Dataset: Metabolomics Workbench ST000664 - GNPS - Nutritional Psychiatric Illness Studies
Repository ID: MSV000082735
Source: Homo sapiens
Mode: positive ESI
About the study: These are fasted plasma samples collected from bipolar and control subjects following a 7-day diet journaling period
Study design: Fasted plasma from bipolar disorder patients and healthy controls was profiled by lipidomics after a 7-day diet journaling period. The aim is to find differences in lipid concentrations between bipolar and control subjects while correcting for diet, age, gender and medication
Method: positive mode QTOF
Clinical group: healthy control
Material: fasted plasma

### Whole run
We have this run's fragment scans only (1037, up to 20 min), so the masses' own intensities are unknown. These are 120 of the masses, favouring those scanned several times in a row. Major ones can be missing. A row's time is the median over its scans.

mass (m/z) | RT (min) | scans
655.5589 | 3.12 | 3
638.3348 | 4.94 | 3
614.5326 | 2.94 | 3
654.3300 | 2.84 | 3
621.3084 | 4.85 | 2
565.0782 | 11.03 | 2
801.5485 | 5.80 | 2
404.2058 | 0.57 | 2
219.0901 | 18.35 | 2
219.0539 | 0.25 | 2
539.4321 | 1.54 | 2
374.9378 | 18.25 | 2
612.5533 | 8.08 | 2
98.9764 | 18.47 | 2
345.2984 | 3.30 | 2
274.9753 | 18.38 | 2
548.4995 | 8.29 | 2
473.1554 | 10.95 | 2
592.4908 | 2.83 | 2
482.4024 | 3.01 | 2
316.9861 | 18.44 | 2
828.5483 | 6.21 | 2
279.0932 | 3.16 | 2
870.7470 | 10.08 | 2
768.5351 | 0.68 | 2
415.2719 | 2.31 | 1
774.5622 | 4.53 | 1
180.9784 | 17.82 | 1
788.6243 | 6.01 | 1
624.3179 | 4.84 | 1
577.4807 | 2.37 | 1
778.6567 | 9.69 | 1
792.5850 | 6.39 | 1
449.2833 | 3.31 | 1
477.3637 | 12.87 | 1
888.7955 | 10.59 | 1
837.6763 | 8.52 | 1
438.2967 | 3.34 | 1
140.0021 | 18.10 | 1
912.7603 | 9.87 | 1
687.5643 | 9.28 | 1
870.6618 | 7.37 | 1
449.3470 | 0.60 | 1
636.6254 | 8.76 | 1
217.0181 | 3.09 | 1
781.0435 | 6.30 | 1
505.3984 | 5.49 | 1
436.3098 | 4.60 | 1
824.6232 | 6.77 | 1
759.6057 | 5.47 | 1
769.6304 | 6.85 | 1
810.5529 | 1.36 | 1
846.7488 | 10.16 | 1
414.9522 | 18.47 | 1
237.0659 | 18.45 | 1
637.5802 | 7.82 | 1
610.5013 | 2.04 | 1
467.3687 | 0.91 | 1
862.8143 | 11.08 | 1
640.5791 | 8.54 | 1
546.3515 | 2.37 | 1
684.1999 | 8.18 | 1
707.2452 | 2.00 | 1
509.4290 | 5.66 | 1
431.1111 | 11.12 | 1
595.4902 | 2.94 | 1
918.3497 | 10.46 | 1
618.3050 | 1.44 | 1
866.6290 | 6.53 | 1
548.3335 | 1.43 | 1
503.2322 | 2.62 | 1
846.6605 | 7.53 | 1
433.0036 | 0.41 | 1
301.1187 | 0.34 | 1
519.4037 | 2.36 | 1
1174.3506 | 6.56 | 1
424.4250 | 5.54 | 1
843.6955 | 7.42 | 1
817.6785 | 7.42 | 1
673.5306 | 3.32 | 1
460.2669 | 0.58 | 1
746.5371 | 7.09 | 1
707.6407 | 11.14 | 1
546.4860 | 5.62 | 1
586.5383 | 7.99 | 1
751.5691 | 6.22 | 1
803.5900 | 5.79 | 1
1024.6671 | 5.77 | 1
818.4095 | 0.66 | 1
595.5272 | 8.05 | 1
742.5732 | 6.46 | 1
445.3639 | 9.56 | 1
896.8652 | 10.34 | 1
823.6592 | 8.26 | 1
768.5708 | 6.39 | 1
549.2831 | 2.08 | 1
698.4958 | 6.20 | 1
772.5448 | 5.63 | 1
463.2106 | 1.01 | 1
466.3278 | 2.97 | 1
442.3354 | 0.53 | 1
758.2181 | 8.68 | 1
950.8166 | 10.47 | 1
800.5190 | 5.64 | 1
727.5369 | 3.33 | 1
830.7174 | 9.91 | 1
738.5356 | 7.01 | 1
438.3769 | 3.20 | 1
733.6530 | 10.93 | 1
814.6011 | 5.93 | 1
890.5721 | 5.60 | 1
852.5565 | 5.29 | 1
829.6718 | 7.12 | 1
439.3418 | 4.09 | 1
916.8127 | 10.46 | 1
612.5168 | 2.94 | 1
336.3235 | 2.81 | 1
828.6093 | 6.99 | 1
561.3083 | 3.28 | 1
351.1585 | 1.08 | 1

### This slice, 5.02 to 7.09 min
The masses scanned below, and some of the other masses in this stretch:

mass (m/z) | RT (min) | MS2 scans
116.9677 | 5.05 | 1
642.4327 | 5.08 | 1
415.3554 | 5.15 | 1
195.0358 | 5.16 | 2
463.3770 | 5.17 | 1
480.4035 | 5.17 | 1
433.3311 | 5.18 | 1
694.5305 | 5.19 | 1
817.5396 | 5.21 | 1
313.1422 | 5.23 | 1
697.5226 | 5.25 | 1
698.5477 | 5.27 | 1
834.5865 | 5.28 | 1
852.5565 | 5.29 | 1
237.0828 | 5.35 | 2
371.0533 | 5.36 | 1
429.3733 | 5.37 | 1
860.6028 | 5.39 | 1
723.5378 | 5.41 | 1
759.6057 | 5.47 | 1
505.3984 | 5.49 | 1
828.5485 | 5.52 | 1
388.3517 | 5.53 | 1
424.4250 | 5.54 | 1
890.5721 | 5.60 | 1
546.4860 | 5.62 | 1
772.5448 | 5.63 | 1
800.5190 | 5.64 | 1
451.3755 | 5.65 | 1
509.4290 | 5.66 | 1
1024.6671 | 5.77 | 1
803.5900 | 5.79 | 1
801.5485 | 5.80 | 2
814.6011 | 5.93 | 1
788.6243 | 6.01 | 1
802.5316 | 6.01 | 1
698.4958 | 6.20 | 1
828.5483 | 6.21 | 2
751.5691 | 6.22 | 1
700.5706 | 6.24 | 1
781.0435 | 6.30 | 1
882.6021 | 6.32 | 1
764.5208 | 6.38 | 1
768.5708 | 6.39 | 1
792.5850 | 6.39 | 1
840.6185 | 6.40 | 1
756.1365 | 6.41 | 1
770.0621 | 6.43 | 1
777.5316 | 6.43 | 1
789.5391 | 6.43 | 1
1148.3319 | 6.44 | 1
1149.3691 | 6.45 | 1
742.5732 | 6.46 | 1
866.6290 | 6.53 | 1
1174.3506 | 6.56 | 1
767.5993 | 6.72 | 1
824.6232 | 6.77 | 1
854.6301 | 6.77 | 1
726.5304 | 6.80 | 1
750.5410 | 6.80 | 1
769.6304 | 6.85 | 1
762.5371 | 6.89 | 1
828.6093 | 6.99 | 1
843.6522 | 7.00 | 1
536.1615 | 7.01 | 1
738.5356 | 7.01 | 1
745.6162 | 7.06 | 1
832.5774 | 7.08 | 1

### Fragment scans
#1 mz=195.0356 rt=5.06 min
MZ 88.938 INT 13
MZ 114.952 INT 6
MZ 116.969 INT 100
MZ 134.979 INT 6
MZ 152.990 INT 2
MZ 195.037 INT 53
Reads as inorganic or metal-containing ion.

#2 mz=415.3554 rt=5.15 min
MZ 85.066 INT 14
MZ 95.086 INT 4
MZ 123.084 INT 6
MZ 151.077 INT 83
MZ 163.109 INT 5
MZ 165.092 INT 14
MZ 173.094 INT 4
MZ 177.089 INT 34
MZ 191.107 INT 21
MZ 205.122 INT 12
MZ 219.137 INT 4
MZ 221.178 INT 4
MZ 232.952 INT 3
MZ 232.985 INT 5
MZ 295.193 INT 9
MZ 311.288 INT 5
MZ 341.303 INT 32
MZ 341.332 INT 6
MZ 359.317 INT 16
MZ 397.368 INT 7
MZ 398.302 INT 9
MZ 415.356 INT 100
Ion formula probably C28H47O2+. A better scan would help confirm this.
Peak formulas, by exact mass: 85.066: C5H9O+; 95.086: C7H11+; 151.077: C9H11O2+; 165.092: C10H13O2+; 191.107: C12H15O2+; 205.122: C13H17O2+; 219.137: C14H19O2+; 415.356: C28H47O2+ (precursor)
Structure candidates for C28H46O2 [M+H]+, most likely first: CC(C)=CCCC(C)CCCC(C)CCCC1(C)CCc2cc(O)c(C)c(C)c2O1 0.11; CC(C)=CCCC(C)CCCC(C)CCCC1(C)CCc2c(C)c(O)cc(C)c2O1 0.10; CC(=CCCC(C)CCCC1(C)CCc2c(C)c(O)cc(C)c2O1)CCCC(C)C 0.09; CC(=CCCC(C)CCCC1(C)CCc2cc(O)c(C)c(C)c2O1)CCCC(C)C 0.09; CC(=CCCC1(C)CCc2cc(O)c(C)c(C)c2O1)CCCC(C)CCCC(C)C 0.07; not listed 0.54

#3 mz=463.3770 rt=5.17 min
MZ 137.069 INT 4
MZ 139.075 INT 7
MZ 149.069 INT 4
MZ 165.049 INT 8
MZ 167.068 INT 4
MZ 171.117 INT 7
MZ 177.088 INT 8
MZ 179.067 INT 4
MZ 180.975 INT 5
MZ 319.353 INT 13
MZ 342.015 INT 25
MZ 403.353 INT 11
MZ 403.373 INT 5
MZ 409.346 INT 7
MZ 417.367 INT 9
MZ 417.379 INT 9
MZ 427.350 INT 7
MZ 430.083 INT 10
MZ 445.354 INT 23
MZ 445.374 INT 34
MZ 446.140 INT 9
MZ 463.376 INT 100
The ion is C29H51O4+. A better scan would help confirm this.

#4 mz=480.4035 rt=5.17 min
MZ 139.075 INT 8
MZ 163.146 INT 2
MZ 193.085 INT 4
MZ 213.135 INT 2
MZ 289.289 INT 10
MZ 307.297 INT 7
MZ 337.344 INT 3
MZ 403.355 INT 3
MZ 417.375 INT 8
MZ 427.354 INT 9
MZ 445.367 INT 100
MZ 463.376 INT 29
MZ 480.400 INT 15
Likely formula C29H50O4 ([M+NH4]+, ion C29H54NO4+).
Peak formulas, by exact mass: 139.075: C8H11O2+; 289.289: C21H37+; 417.375: C28H49O2+; 445.367: C29H49O3+; 463.376: C29H51O4+
Structure candidates for C29H50O4 [M+NH4]+, most likely first: Alpha-Tocospiro A, CC(=O)C1(O)C(C)=C(C)C(=O)C12CCC(C)(CCCC(C)CCCC(C)CCCC(C)C)O2 0.19; CC1=C(C)C(=O)C2(CCC(C)(O)CCCC(C)CCCC(C)CCCC(C)C)OC2(C)C1=O 0.12; CC(=O)C12OC(C)(CCCC(C)CCCC(C)CCCC(C)C)CCC1(O)C(=O)C(C)=C2C 0.07; not listed 0.62

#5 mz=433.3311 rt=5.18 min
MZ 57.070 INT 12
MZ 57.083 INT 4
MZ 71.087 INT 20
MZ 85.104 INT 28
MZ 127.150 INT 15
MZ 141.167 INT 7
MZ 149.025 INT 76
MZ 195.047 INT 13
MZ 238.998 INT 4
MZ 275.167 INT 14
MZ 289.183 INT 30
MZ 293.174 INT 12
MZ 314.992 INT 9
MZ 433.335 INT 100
Likely formula C27H44O4 ([M+H]+, ion C27H45O4+).
Peak formulas, by exact mass: 57.070: C4H9+; 71.087: C5H11+; 149.025: C8H5O3+; 275.167: C17H23O3+; 289.183: C18H25O3+; 293.174: C17H25O4+; 433.335: C27H45O4+ (precursor)

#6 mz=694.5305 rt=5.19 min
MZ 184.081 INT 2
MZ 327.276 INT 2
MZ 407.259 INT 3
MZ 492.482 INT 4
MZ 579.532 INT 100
Ion formula probably C37H77NO8P+. A better scan would help confirm this.

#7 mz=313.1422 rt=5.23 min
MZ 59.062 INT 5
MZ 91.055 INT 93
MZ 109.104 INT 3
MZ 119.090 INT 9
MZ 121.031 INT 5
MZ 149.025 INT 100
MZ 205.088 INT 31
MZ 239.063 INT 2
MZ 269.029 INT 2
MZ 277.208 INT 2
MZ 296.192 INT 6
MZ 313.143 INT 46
[M+H]+ of C19H20O4; probably Benzyl butyl phthalate, CCCCOC(=O)c1ccccc1C(=O)OCc1ccccc1 or a near isomer.
Peak formulas, by exact mass: 91.055: C7H7+; 149.025: C8H5O3+; 205.088: C12H13O3+; 313.143: C19H21O4+ (precursor)
Structure candidates for C19H20O4 [M+H]+, most likely first: Benzyl butyl phthalate, CCCCOC(=O)c1ccccc1C(=O)OCc1ccccc1 0.44; not listed 0.56

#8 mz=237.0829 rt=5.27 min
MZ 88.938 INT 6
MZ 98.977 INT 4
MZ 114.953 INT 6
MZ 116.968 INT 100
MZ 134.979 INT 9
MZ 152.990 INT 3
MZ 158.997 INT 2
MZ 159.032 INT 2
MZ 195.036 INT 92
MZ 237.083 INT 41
Reads as inorganic or metal-containing ion.

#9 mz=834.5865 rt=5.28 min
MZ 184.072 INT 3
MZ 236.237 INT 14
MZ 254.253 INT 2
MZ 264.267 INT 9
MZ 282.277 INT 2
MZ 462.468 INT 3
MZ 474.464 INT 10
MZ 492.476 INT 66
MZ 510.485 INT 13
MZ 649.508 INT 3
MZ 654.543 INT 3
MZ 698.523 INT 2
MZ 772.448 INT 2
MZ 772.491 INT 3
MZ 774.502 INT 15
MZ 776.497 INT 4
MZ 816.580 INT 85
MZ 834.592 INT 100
Tentatively the lipid Hex2Cer 32:1;O2 (C44H83NO13, [M+H]+).
Peak formulas, by exact mass: 236.237: C16H30N+; 492.476: C32H62NO2+; 510.485: C32H64NO3+; 816.580: C44H82NO12+; 834.592: C44H84NO13+ (precursor)

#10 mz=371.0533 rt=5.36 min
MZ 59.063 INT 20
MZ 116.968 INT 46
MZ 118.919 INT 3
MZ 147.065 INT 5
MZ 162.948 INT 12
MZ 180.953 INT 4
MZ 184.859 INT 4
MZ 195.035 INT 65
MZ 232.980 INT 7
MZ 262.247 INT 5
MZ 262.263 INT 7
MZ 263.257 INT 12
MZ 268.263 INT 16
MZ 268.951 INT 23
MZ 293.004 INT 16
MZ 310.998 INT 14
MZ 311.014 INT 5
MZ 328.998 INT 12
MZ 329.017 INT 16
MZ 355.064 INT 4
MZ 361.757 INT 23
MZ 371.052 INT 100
Reads as metal adduct ion. A better scan would help confirm this.

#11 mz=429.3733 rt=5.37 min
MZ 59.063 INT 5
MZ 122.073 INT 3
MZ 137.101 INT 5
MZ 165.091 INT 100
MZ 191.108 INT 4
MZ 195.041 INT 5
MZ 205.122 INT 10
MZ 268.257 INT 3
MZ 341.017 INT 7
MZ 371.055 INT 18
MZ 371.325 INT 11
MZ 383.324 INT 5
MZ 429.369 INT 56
Formula candidates: C29H49O2+ 0.19.

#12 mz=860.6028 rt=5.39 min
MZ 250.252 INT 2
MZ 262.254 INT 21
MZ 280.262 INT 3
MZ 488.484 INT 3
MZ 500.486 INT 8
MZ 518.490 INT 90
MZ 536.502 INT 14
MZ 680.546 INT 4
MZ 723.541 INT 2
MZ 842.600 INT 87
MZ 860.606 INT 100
The ion is C46H86NO13+.
Peak formulas, by exact mass: 262.254: C18H32N+; 500.486: C34H62NO+; 536.502: C34H66NO3+; 680.546: C40H74NO7+; 842.600: C46H84NO12+; 860.606: C46H86NO13+ (precursor)

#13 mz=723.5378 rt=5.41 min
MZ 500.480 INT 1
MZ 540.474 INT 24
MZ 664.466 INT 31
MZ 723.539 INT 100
Tentatively the lipid SM 34:2;O2 (C39H77N2O6P, [M+Na]+).
Peak formulas, by exact mass: 664.466: C36H68NNaO6P+; 723.539: C39H77N2NaO6P+ (precursor)

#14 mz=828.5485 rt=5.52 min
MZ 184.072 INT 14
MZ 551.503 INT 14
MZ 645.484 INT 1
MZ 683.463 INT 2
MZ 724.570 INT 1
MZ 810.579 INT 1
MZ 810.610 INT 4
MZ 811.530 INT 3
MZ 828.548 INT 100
Fragments are those of a phosphatidylcholine. Mass fits PC 40:9, C48H78NO8P, as [M+H]+.
Peak formulas, by exact mass: 551.503: C35H67O4+; 811.530: C48H76O8P+; 828.548: C48H79NO8P+ (precursor)

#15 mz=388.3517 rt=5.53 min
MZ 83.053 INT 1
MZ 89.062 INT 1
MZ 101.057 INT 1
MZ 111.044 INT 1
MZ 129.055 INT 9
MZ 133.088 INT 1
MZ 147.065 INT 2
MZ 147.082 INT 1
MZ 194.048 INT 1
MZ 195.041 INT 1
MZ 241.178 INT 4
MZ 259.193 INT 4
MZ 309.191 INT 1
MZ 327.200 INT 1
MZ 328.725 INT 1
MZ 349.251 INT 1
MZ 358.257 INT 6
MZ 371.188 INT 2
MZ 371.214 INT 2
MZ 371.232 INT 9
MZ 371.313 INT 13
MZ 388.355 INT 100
The ion is C24H47NNaO+. Another ion of the same compound would help confirm this.

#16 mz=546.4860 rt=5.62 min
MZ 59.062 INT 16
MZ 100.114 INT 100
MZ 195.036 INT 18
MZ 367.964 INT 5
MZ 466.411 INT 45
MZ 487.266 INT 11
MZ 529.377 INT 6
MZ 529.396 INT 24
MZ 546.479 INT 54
Low-mass fragments fit 100.114 C6H14N+, 59.062 C2H7N2+.

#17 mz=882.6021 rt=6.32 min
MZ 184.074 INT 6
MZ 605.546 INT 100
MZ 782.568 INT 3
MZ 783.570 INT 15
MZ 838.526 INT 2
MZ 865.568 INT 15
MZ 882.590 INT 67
Level 3: PI 36:1 | C45H85O13P | [M+NH4]+. Sum composition; the individual chains are not resolved.

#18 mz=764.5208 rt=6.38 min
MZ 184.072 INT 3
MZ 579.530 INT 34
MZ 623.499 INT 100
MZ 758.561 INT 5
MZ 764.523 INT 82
[M+H]+ of PE 38:6, C43H74NO8P (rule-based lipid annotation).

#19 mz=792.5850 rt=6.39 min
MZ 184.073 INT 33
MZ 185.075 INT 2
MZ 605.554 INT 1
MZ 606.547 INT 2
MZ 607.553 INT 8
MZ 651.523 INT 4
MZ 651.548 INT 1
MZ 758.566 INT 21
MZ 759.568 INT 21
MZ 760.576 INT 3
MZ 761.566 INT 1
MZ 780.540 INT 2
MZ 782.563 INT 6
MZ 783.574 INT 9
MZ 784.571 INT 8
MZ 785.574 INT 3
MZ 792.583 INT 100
Level 3: PC O-38:6 | C46H82NO7P | [M+H]+.
Peak formulas, by exact mass: 184.073: C5H15NO4P+; 606.547: C38H72NO4+; 792.583: C46H83NO7P+ (precursor)

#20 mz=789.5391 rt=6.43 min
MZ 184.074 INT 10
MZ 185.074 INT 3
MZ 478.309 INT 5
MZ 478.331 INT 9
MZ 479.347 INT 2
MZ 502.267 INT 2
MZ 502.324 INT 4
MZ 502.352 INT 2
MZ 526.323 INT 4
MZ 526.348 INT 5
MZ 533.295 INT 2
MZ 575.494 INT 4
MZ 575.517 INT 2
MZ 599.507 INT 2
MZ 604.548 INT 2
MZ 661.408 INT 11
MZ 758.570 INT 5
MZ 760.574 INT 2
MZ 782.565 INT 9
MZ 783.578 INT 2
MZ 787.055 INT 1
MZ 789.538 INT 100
Tentatively the lipid PS 35:3 (C41H74NO10P, [M+NH4]+). A better scan would help confirm this.
Peak formulas, by exact mass: 184.074: C5H15NO4P+; 478.331: C24H49NO6P+; 502.352: C23H53NO8P+; 661.408: C34H62O10P+; 789.538: C41H78N2O10P+ (precursor)

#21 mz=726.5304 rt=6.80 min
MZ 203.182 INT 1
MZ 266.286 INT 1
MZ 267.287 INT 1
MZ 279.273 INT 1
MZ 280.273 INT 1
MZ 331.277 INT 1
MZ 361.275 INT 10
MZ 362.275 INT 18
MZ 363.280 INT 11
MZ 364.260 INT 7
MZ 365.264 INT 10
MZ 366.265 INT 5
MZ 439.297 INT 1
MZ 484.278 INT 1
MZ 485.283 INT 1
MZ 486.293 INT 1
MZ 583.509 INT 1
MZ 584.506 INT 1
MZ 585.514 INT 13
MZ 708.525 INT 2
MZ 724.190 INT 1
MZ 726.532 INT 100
Tentatively the lipid PE O-36:5 (C41H74NO7P, [M+H]+). The selected precursor is its M+2 isotope peak.

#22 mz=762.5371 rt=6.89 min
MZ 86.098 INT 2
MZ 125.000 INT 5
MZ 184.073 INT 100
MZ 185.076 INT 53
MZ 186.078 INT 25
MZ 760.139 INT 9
[M+H]+ of PC O-36:7, C44H76NO7P (rule-based lipid annotation). Only the total of carbons and double bonds is known.
Peak formulas, by exact mass: 125.000: C2H6O4P+; 184.073: C5H15NO4P+

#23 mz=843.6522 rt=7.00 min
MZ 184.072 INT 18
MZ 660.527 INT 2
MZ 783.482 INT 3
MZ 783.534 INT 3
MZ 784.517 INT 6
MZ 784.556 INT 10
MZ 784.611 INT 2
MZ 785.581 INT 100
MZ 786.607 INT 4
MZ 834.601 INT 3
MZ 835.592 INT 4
Ion formula probably C47H92N2O8P+.
Peak formulas, by exact mass: 785.581: C43H82N2O8P+; 786.607: C44H85NO8P+

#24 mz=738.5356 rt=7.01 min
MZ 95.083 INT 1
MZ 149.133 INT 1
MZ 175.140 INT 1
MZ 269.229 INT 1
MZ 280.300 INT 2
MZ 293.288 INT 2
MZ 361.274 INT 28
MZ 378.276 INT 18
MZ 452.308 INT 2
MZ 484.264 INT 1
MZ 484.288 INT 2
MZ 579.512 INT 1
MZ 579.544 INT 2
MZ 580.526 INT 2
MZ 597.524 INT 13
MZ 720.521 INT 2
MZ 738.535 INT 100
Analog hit: PE O-36:5 | [M+H]+ | delta +14.0157 | +CH2. That gives C42H76NO7P ([M+H]+). The scaffold is a hypothesis.
Peak formulas, by exact mass: 149.133: C11H17+; 269.229: C20H29+; 361.274: C23H37O3+

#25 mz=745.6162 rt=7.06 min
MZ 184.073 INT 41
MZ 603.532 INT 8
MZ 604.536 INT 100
Likely formula C42H85N2O6P ([M+H]+, ion C42H86N2O6P+). Class: Sphingolipids.
Peak formulas, by exact mass: 184.073: C5H15NO4P+

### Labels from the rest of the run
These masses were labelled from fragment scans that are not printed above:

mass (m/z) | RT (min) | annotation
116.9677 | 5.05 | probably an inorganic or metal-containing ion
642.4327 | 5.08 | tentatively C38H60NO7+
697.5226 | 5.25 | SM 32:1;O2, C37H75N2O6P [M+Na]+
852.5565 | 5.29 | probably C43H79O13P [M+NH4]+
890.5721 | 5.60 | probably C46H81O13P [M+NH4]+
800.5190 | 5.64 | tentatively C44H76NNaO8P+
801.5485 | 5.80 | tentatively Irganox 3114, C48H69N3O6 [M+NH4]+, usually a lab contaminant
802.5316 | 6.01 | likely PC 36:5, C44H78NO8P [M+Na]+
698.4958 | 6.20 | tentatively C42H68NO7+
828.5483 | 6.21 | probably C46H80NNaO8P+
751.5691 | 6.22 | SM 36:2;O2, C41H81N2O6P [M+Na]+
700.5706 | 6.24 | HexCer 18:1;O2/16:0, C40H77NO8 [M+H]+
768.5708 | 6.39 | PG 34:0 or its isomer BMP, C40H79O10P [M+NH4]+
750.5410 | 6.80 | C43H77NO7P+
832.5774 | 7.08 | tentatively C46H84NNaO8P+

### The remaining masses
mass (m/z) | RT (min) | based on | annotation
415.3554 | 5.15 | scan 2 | tentatively C28H47O2+
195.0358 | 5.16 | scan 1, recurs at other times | probably an inorganic or metal-containing ion (perhaps background, or a peak's tail)
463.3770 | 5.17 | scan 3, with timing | probably [M+H]+ of the molecule that gives 480.4035 (C29H50O4)
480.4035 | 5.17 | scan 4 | probably C29H50O4 [M+NH4]+
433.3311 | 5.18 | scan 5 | probably C27H44O4 [M+H]+
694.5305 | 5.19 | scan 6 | tentatively C37H77NO8P+
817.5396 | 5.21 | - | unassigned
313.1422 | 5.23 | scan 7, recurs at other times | likely Benzyl butyl phthalate or an isomer, C19H20O4 [M+H]+, usually a lab contaminant (perhaps background, or a peak's tail)
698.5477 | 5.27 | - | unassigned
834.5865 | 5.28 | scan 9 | tentatively Hex2Cer 32:1;O2, C44H83NO13 [M+H]+
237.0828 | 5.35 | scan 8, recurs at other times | probably an inorganic or metal-containing ion (perhaps background, or a peak's tail)
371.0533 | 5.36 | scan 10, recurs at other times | probably a metal adduct ion (perhaps background, or a peak's tail)
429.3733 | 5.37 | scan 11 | unassigned
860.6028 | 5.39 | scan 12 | C46H86NO13+
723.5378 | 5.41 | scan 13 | tentatively SM 34:2;O2, C39H77N2O6P [M+Na]+
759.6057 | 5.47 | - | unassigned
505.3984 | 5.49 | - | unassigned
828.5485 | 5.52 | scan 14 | PC 40:9, C48H78NO8P [M+H]+
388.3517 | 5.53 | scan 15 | probably C24H47NNaO+
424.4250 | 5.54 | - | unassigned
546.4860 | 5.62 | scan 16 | unassigned
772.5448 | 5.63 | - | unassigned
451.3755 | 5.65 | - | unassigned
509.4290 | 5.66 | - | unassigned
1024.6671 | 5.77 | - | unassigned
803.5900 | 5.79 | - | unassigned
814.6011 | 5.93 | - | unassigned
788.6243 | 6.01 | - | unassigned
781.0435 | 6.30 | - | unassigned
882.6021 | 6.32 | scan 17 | PI 36:1, C45H85O13P [M+NH4]+
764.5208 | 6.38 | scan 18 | PE 38:6, C43H74NO8P [M+H]+
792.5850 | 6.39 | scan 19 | PC O-38:6, C46H82NO7P [M+H]+
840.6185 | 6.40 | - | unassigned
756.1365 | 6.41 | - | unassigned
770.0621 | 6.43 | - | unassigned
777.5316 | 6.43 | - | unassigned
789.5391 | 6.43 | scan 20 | tentatively PS 35:3, C41H74NO10P [M+NH4]+
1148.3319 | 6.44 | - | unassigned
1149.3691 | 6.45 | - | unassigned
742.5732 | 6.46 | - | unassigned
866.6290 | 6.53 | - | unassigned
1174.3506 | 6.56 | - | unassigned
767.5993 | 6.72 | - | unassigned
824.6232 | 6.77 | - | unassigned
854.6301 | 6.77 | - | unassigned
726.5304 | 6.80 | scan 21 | perhaps an isotope peak of C41H75NO7P+
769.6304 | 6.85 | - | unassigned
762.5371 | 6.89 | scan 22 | PC O-36:7, C44H76NO7P [M+H]+
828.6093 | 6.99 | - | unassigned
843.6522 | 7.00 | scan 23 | tentatively C47H92N2O8P+
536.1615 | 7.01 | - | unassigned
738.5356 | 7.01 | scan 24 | probably C42H76NO7P [M+H]+
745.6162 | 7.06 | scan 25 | probably C42H85N2O6P [M+H]+

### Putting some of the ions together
- At 5.17 min, 2 masses probably come from one molecule, C29H50O4: 480.4035 [M+NH4]+ and 463.3770 [M+H]+.